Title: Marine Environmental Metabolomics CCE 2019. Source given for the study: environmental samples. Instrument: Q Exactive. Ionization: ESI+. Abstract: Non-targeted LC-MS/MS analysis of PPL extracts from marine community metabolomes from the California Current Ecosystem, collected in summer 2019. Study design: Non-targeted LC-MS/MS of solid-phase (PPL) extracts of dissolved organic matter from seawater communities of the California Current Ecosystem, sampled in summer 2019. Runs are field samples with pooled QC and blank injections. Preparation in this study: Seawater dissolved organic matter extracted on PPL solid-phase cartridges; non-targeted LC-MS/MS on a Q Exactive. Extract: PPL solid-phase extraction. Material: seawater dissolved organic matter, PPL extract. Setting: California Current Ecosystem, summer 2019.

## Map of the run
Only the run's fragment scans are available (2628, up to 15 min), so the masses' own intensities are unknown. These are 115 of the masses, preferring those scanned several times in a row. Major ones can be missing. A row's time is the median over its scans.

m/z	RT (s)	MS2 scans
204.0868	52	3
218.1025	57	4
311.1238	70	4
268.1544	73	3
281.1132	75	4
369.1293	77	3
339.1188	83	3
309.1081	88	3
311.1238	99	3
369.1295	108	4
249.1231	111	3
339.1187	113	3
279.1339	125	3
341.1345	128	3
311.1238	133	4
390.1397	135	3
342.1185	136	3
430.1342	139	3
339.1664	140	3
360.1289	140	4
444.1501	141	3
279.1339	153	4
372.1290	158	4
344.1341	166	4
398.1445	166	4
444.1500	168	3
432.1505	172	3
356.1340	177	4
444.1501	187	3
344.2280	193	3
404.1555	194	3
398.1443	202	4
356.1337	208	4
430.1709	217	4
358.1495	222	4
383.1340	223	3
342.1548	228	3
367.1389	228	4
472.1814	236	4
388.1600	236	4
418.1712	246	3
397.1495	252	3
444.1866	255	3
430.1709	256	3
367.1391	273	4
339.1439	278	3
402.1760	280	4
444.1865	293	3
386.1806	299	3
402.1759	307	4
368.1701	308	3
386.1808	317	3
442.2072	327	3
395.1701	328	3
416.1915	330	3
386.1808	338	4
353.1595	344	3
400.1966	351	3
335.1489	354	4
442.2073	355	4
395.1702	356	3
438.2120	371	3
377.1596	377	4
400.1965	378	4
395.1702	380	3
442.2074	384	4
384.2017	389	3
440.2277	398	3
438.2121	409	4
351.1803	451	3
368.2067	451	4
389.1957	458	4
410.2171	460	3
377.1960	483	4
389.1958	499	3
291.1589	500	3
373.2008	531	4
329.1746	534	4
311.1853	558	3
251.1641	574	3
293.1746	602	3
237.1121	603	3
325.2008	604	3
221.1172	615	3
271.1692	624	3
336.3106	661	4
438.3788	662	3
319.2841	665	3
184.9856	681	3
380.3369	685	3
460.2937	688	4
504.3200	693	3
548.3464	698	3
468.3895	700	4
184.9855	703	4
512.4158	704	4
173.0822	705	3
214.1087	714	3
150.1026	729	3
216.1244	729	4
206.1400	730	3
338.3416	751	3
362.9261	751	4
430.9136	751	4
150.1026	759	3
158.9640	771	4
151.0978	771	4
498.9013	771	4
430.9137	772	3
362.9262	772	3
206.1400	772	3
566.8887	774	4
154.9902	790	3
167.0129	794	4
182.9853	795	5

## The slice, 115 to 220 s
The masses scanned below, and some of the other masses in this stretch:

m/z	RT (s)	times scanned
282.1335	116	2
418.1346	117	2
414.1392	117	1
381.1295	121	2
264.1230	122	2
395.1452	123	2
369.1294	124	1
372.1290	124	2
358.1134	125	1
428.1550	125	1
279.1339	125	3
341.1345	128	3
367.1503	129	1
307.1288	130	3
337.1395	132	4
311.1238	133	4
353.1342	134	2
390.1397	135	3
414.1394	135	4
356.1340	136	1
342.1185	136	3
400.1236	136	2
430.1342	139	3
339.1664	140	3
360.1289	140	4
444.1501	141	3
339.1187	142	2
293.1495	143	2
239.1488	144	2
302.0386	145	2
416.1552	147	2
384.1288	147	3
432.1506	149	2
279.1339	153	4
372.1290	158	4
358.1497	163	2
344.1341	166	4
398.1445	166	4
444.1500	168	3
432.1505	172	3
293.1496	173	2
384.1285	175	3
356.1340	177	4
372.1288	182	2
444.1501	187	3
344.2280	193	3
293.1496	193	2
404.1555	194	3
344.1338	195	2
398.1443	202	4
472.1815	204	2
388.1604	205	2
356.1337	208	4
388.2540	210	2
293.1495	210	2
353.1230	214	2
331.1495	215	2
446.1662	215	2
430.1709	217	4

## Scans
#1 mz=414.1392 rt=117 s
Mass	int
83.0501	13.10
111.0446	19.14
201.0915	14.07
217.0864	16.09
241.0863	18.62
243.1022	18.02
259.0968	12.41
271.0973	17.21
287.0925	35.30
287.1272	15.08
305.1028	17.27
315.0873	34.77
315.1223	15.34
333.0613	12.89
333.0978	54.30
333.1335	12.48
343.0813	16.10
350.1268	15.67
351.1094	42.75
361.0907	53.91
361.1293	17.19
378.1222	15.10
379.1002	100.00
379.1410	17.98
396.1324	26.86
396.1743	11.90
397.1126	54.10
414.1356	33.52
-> Ion C18H24NO10+, likely [M+NH4]+ of C18H20O10; structure open.
Peaks: 351.1094 = C17H19O8+ (loss of CH5NO2); 333.0978 = C17H17O7+; 333.0613 = C16H13O8+; 315.0873 = C17H15O6+; 305.1028 = C16H17O6+; 287.0925 = C16H15O5+; 271.0973 = C16H15O4+; 259.0968 = C15H15O4+; 243.1022 = C15H15O3+; 241.0863 = C15H13O3+; 217.0864 = C13H13O3+; 201.0915 = C13H13O2+; 111.0446 = C6H7O2+; 83.0501 = C5H7O+

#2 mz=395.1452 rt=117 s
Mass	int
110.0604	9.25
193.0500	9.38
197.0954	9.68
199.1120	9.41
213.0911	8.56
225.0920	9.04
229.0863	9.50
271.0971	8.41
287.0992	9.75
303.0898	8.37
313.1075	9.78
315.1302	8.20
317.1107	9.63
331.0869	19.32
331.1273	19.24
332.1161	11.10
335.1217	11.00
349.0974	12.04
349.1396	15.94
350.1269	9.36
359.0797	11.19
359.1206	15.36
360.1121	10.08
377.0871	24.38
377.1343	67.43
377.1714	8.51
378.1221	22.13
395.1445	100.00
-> Tentative composition C18H23N2O8+. A better scan would help confirm this.

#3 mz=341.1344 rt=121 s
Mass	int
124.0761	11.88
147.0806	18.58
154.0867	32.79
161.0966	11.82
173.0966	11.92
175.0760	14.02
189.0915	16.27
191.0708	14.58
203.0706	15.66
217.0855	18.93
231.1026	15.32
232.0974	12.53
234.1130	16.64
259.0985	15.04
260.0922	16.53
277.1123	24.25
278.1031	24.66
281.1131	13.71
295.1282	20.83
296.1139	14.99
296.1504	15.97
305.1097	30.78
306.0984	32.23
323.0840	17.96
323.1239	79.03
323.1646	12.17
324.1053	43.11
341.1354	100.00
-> Ion formula C15H21N2O7+; adduct and structure open.
Peaks: 341.1354 = C15H21N2O7+ precursor; 306.0984 = C15H16NO6+ (loss of H2O + NH3); 296.1139 = C14H18NO6+ (loss of CH3NO); 278.1031 = C14H16NO5+ (loss of CH5NO2); 260.0922 = C14H14NO4+; 234.1130 = C13H16NO3+; 232.0974 = C13H14NO3+; 231.1026 = C14H15O3+; 203.0706 = C12H11O3+; 191.0708 = C11H11O3+; 189.0915 = C12H13O2+; 175.0760 = C11H11O2+; 161.0966 = C11H13O+; 154.0867 = C8H12NO2+; 147.0806 = C10H11O+; 124.0761 = C7H10NO+

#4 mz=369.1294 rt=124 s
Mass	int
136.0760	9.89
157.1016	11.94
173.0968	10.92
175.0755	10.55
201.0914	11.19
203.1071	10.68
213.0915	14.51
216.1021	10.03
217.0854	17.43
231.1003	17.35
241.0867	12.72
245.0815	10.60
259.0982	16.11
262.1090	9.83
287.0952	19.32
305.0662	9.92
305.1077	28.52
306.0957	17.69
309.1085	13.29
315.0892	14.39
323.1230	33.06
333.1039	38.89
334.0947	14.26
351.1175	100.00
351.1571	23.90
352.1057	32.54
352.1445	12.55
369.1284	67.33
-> Ion formula C16H21N2O8+; adduct and structure open. A better scan would help confirm this.

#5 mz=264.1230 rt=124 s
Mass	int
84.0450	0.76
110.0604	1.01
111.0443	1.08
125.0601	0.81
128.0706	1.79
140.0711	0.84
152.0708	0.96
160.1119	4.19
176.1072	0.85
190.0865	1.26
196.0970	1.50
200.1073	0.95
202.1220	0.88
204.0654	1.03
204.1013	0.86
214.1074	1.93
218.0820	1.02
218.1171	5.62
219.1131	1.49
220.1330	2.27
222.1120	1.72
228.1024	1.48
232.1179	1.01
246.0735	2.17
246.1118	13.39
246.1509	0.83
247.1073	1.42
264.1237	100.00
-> Ion formula C14H18NO4+; adduct and structure open.

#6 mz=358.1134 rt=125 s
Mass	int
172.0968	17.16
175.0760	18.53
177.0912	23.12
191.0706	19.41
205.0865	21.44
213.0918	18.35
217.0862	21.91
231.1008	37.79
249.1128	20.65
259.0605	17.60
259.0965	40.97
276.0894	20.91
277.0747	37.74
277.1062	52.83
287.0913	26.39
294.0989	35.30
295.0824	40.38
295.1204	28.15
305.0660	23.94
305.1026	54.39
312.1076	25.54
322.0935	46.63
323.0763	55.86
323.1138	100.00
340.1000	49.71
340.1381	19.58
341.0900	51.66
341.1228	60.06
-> Losses from the precursor: H2O + NH3 to 323.0763, 2 H2O to 322.0935, CH2O2 + H2O to 294.0989. No confident formula. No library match.

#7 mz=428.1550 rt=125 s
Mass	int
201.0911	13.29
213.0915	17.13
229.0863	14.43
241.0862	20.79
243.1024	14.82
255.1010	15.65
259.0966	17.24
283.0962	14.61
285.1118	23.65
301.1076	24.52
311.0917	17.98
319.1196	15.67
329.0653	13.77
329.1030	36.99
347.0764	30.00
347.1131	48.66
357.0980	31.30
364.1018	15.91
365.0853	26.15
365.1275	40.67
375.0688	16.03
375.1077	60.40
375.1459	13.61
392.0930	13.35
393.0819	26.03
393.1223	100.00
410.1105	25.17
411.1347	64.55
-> Ion formula C19H26NO10+; adduct and structure open. A better scan would help confirm this.

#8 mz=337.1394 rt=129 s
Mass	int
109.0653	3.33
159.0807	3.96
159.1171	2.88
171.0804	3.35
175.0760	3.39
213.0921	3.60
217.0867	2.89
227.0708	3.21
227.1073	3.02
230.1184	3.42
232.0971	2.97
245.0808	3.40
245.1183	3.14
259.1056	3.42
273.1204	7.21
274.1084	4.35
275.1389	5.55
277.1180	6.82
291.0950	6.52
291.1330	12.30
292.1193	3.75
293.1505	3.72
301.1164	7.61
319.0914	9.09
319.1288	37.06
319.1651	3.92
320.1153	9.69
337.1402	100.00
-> Tentative composition C16H21N2O6+.

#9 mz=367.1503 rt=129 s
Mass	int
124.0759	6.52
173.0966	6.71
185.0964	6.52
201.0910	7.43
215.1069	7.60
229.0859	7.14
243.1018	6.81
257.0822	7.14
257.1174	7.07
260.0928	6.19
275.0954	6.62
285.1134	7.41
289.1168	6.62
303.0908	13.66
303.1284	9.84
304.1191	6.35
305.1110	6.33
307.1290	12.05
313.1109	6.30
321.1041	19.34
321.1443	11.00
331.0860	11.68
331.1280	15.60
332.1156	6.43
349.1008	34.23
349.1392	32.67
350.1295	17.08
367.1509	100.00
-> Tentative composition C17H23N2O7+. Another ion of the same compound would help confirm this.

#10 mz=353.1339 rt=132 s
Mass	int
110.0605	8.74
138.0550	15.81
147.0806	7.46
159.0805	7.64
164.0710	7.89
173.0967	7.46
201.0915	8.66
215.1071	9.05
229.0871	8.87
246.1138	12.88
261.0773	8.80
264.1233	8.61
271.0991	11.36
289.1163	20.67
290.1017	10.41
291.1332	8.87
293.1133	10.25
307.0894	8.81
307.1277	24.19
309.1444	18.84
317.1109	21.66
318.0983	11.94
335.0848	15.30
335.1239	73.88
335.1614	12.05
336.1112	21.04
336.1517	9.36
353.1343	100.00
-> Tentative composition C16H21N2O7+.

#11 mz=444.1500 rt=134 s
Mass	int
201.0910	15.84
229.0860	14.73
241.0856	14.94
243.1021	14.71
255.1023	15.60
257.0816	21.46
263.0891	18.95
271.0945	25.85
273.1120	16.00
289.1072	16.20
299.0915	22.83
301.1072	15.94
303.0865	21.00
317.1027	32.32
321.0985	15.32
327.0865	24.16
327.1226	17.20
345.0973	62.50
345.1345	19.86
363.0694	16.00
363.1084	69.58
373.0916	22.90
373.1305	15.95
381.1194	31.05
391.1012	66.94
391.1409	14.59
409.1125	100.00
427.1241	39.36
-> Ion C19H26NO11+, likely [M+NH4]+ of C19H22O11; structure open.
Peaks: 427.1241 = C19H23O11+ (loss of NH3); 381.1194 = C18H21O9+ (loss of CH5NO2); 363.1084 = C18H19O8+; 345.0973 = C18H17O7+; 327.0865 = C18H15O6+; 321.0985 = C16H17O7+; 317.1027 = C17H17O6+; 303.0865 = C16H15O6+; 301.1072 = C17H17O5+; 299.0915 = C17H15O5+; 289.1072 = C16H17O5+; 255.1023 = C16H15O3+; 243.1021 = C15H15O3+; 229.0860 = C14H13O3+; 201.0910 = C13H13O2+

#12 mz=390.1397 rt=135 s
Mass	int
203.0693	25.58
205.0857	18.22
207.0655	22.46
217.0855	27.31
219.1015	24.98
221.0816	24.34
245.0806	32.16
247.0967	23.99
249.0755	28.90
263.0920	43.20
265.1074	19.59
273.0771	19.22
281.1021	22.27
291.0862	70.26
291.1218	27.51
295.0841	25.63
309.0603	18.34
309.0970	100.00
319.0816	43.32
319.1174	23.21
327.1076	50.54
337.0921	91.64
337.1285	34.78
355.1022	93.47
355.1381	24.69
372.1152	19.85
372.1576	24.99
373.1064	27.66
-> Ion C16H24NO10+, likely [M+NH4]+ of C16H20O10; structure open.

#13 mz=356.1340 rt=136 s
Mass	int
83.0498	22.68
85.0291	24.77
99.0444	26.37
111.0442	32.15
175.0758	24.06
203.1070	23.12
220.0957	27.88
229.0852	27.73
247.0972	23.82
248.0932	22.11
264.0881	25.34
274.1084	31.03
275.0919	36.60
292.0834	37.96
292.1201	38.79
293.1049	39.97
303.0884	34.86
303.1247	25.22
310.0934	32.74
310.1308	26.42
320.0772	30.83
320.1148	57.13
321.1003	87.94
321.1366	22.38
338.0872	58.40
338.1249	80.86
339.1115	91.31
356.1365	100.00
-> Tentative composition C16H22NO8+.
Peaks: 356.1365 = C16H22NO8+ precursor; 338.1249 = C16H20NO7+ (loss of H2O); 320.1148 = C16H18NO6+ (loss of 2 H2O); 310.0934 = C14H16NO7+ (loss of C2H6O); 292.0834 = C14H14NO6+; 275.0919 = C15H15O5+; 274.1084 = C15H16NO4+; 264.0881 = C13H14NO5+ (loss of C3H8O3); 248.0932 = C13H14NO4+; 247.0972 = C14H15O4+; 203.1070 = C13H15O2+; 175.0758 = C11H11O2+; 111.0442 = C6H7O2+; 99.0444 = C5H7O2+; 85.0291 = C4H5O2+; 83.0498 = C5H7O+

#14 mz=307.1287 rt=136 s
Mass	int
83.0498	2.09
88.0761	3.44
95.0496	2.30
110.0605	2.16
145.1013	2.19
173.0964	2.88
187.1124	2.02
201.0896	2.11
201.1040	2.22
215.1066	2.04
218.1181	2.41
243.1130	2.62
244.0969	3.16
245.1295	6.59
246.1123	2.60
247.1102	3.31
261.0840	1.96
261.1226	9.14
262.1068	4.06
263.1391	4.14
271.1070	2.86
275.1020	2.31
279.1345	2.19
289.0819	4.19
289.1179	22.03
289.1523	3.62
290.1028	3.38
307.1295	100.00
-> Ion formula C15H19N2O5+; adduct and structure open. May be an in-source fragment.

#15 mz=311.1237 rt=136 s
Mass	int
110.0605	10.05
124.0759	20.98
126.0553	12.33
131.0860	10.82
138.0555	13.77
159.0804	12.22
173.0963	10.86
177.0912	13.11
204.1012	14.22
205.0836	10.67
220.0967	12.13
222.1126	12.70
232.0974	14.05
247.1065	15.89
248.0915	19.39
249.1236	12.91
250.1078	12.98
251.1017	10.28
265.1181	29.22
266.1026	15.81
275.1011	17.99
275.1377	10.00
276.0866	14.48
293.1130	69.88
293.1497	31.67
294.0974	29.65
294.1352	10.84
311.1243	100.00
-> Ion C14H19N2O6+, likely [M+H]+ of C14H18N2O6; structure open.
Peaks: 311.1243 = C14H19N2O6+ precursor; 294.0974 = C14H16NO6+ (loss of NH3); 266.1026 = C13H16NO5+ (loss of CH3NO); 250.1078 = C13H16NO4+ (loss of CH3NO2); 249.1236 = C13H17N2O3+ (loss of CH2O3); 232.0974 = C13H14NO3+ (loss of CH5NO3); 222.1126 = C12H16NO3+ (loss of C2H3NO3); 220.0967 = C12H14NO3+ (loss of C2H5NO3); 177.0912 = C11H13O2+; 159.0804 = C11H11O+; 138.0555 = C7H8NO2+; 131.0860 = C10H11+; 126.0553 = C6H8NO2+; 124.0759 = C7H10NO+; 110.0605 = C6H8NO+

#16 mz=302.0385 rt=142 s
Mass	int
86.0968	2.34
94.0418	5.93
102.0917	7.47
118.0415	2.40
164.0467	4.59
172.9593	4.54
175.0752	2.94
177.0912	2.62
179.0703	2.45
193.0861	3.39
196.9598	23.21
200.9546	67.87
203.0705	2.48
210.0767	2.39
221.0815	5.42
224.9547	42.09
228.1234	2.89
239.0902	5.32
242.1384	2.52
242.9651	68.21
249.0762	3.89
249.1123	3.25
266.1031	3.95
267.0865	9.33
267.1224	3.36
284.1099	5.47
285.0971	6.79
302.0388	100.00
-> Tentative composition C12H17BrNO3+.
Peaks: 302.0388 = C12H17BrNO3+ precursor; 242.9651 = C9H8BrO3+ (loss of C3H9N); 224.9547 = C9H6BrO2+; 200.9546 = C7H6BrO2+; 196.9598 = C8H6BrO+; 193.0861 = C11H13O3+; 175.0752 = C11H11O2+; 172.9593 = C6H6BrO+; 102.0917 = C5H12NO+

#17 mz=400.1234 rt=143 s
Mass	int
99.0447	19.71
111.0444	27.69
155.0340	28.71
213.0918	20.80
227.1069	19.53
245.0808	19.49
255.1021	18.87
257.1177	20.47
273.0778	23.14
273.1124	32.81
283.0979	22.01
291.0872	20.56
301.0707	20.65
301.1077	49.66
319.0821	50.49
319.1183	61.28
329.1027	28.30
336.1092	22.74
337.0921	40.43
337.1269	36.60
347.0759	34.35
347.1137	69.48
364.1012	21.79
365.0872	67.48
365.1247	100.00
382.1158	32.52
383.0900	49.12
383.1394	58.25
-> Tentative composition C17H22NO10+.
Peaks: 365.0872 = C17H17O9+ (loss of H2O + NH3); 337.0921 = C16H17O8+ (loss of CH5NO2); 336.1092 = C16H18NO7+ (loss of CH2O2 + H2O); 319.0821 = C16H15O7+; 301.0707 = C16H13O6+; 291.0872 = C15H15O6+; 273.1124 = C16H17O4+; 257.1177 = C16H17O3+; 255.1021 = C16H15O3+; 245.0808 = C14H13O4+; 227.1069 = C15H15O2+; 213.0918 = C14H13O2+; 155.0340 = C7H7O4+; 111.0444 = C6H7O2+; 99.0447 = C5H7O2+

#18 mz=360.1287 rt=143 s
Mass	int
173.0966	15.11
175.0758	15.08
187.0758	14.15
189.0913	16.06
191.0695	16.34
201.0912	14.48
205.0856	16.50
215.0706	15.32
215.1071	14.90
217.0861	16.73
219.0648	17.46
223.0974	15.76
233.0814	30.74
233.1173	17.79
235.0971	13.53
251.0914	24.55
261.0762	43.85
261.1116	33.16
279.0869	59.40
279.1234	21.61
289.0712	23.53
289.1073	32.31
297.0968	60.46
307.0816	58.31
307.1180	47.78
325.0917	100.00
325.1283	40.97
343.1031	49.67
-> Ion C15H22NO9+, likely [M+NH4]+ of C15H18O9; structure open.
Peaks: 343.1031 = C15H19O9+ (loss of NH3); 307.0816 = C15H15O7+ (loss of 2 H2O + NH3); 289.0712 = C15H13O6+; 279.0869 = C14H15O6+; 261.0762 = C14H13O5+; 251.0914 = C13H15O5+; 235.0971 = C13H15O4+; 233.1173 = C14H17O3+; 233.0814 = C13H13O4+; 223.0974 = C12H15O4+; 217.0861 = C13H13O3+; 215.1071 = C14H15O2+; 215.0706 = C13H11O3+; 201.0912 = C13H13O2+; 189.0913 = C12H13O2+; 187.0758 = C12H11O2+; 175.0758 = C11H11O2+

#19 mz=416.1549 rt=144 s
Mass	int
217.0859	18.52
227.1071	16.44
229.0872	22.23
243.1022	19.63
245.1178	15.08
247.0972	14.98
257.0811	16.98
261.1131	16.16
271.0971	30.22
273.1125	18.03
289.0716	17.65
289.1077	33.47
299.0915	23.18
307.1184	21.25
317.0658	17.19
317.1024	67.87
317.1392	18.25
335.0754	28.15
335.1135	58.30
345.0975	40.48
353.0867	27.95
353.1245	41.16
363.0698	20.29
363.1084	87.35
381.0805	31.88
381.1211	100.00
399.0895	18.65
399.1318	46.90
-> Ion C18H26NO10+, likely [M+NH4]+ of C18H22O10; structure open.
Peaks: 363.1084 = C18H19O8+ (loss of 2 H2O + NH3); 353.1245 = C17H21O8+ (loss of CH5NO2); 345.0975 = C18H17O7+; 335.1135 = C17H19O7+; 317.1024 = C17H17O6+; 317.0658 = C16H13O7+; 307.1184 = C16H19O6+; 299.0915 = C17H15O5+; 289.1077 = C16H17O5+; 289.0716 = C15H13O6+; 273.1125 = C16H17O4+; 271.0971 = C16H15O4+; 261.1131 = C15H17O4+; 257.0811 = C15H13O4+; 247.0972 = C14H15O4+; 245.1178 = C15H17O3+; 243.1022 = C15H15O3+; 227.1071 = C15H15O2+; 217.0859 = C13H13O3+

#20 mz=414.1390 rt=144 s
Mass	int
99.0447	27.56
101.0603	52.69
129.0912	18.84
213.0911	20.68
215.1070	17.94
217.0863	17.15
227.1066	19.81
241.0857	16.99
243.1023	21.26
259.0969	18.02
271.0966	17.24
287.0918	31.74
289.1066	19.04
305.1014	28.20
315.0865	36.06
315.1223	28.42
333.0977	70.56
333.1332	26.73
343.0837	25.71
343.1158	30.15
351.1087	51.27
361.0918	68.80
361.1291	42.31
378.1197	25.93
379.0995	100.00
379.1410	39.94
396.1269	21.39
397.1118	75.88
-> Ion formula C18H24NO10+; adduct and structure open.
Peaks: 378.1197 = C18H20NO8+ (loss of 2 H2O); 351.1087 = C17H19O8+ (loss of CH5NO2); 333.0977 = C17H17O7+; 315.0865 = C17H15O6+; 287.0918 = C16H15O5+; 271.0966 = C16H15O4+; 259.0969 = C15H15O4+; 243.1023 = C15H15O3+; 227.1066 = C15H15O2+; 217.0863 = C13H13O3+; 215.1070 = C14H15O2+; 213.0911 = C14H13O2+; 129.0912 = C7H13O2+; 101.0603 = C5H9O2+; 99.0447 = C5H7O2+

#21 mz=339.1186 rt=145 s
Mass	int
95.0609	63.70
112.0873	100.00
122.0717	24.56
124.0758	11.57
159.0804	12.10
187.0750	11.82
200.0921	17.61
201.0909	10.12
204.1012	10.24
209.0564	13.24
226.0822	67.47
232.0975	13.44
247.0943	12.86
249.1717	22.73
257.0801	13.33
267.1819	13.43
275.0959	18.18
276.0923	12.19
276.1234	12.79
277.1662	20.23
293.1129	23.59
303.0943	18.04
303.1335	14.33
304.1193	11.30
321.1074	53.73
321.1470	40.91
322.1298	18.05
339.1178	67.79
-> Ion formula C15H19N2O7+; adduct and structure open. A better scan would help confirm this.

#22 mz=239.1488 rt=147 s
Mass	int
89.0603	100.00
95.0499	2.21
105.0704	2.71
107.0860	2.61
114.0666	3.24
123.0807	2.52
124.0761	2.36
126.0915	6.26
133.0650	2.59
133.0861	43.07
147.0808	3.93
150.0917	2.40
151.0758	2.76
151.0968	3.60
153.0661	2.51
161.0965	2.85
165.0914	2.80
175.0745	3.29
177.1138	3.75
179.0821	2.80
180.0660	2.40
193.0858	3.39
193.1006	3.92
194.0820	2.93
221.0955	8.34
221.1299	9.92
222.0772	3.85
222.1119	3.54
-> [M+H]+ of C10H22O6, probably pentaethylene glycol, OCCOCCOCCOCCOCCO. Class: Organooxygen compounds.
Peaks: 89.0603 = C4H9O2+ (*CCOCCO)
Candidates for C10H22O6 [M+H]+, with the chance of each: pentaethylene glycol, OCCOCCOCCOCCOCCO, p=0.75; other, p=0.25

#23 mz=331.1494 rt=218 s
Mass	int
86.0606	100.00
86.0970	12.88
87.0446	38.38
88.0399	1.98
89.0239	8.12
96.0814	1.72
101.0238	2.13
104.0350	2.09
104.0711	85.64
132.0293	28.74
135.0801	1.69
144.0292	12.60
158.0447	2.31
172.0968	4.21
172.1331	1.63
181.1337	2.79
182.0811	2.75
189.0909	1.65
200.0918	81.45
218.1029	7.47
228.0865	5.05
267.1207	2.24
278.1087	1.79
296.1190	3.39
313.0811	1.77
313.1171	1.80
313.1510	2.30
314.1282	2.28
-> Ion C14H23N2O7+, likely [M+H]+ of C14H22N2O7; structure open.
Peaks: 228.0865 = C10H14NO5+; 218.1029 = C9H16NO5+; 200.0918 = C9H14NO4+; 172.0968 = C8H14NO3+; 144.0292 = C5H6NO4+; 132.0293 = C4H6NO4+; 104.0711 = C4H10NO2+; 89.0239 = C3H5O3+; 87.0446 = C4H7O2+; 86.0970 = C5H12N+; 86.0606 = C4H8NO+
Candidates for C14H22N2O7 [M+H]+, with the chance of each: CC(C)CC(NC(=O)C1OC1C(=O)O)C(=O)NCCCC(=O)O (in silico), p=0.10; CCC(C)C(NC(=O)C1OC1C(=O)O)C(=O)NCCCC(=O)O (in silico), p=0.05; other, p=0.85

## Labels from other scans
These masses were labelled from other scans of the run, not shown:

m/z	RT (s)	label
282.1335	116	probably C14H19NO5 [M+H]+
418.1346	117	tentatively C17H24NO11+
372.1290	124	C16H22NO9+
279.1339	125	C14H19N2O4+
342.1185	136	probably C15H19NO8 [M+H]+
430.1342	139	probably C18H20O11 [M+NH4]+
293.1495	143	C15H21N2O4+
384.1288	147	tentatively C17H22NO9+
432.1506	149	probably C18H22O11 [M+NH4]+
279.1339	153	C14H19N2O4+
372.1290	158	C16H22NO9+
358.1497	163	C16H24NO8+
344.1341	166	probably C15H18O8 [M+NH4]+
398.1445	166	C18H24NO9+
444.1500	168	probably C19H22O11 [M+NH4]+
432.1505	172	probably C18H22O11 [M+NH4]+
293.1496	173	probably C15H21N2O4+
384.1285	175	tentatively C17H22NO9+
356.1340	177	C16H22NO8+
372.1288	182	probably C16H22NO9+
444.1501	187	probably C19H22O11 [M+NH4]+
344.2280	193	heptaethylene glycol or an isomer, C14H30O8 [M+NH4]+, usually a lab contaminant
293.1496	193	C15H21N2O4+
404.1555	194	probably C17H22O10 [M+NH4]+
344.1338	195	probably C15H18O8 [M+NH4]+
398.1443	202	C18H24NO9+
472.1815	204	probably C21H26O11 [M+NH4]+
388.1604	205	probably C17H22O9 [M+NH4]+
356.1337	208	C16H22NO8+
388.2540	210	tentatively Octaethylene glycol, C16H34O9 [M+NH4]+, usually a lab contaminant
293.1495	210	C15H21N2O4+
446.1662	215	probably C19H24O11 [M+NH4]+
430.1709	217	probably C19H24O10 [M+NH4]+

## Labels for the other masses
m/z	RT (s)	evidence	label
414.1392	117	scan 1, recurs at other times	probably C18H20O10 [M+NH4]+ (perhaps background, or a peak's tail)
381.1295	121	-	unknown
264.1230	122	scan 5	probably C14H18NO4+
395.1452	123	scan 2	tentatively C18H23N2O8+
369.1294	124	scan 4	probably C16H21N2O8+
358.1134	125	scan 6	unknown
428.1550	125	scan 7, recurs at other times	probably C19H26NO10+ (perhaps background, or a peak's tail)
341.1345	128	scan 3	C15H21N2O7+
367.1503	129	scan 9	tentatively C17H23N2O7+
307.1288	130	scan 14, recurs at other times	probably C15H19N2O5+ (perhaps background, or a peak's tail)
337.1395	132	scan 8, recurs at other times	tentatively C16H21N2O6+ (perhaps background, or a peak's tail)
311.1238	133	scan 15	probably C14H18N2O6 [M+H]+
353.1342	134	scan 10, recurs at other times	tentatively C16H21N2O7+ (perhaps background, or a peak's tail)
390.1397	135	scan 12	probably C16H20O10 [M+NH4]+
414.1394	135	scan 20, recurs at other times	C18H24NO10+ (perhaps background, or a peak's tail)
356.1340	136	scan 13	tentatively C16H22NO8+
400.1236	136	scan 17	tentatively C17H22NO10+
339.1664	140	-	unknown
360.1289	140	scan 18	probably C15H18O9 [M+NH4]+
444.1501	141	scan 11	probably C19H22O11 [M+NH4]+
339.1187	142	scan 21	probably C15H19N2O7+
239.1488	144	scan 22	likely pentaethylene glycol, C10H22O6 [M+H]+, usually a lab contaminant
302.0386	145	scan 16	tentatively C12H17BrNO3+
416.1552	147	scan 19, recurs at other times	probably C18H22O10 [M+NH4]+ (perhaps background, or a peak's tail)
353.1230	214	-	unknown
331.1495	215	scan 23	probably C14H22N2O7 [M+H]+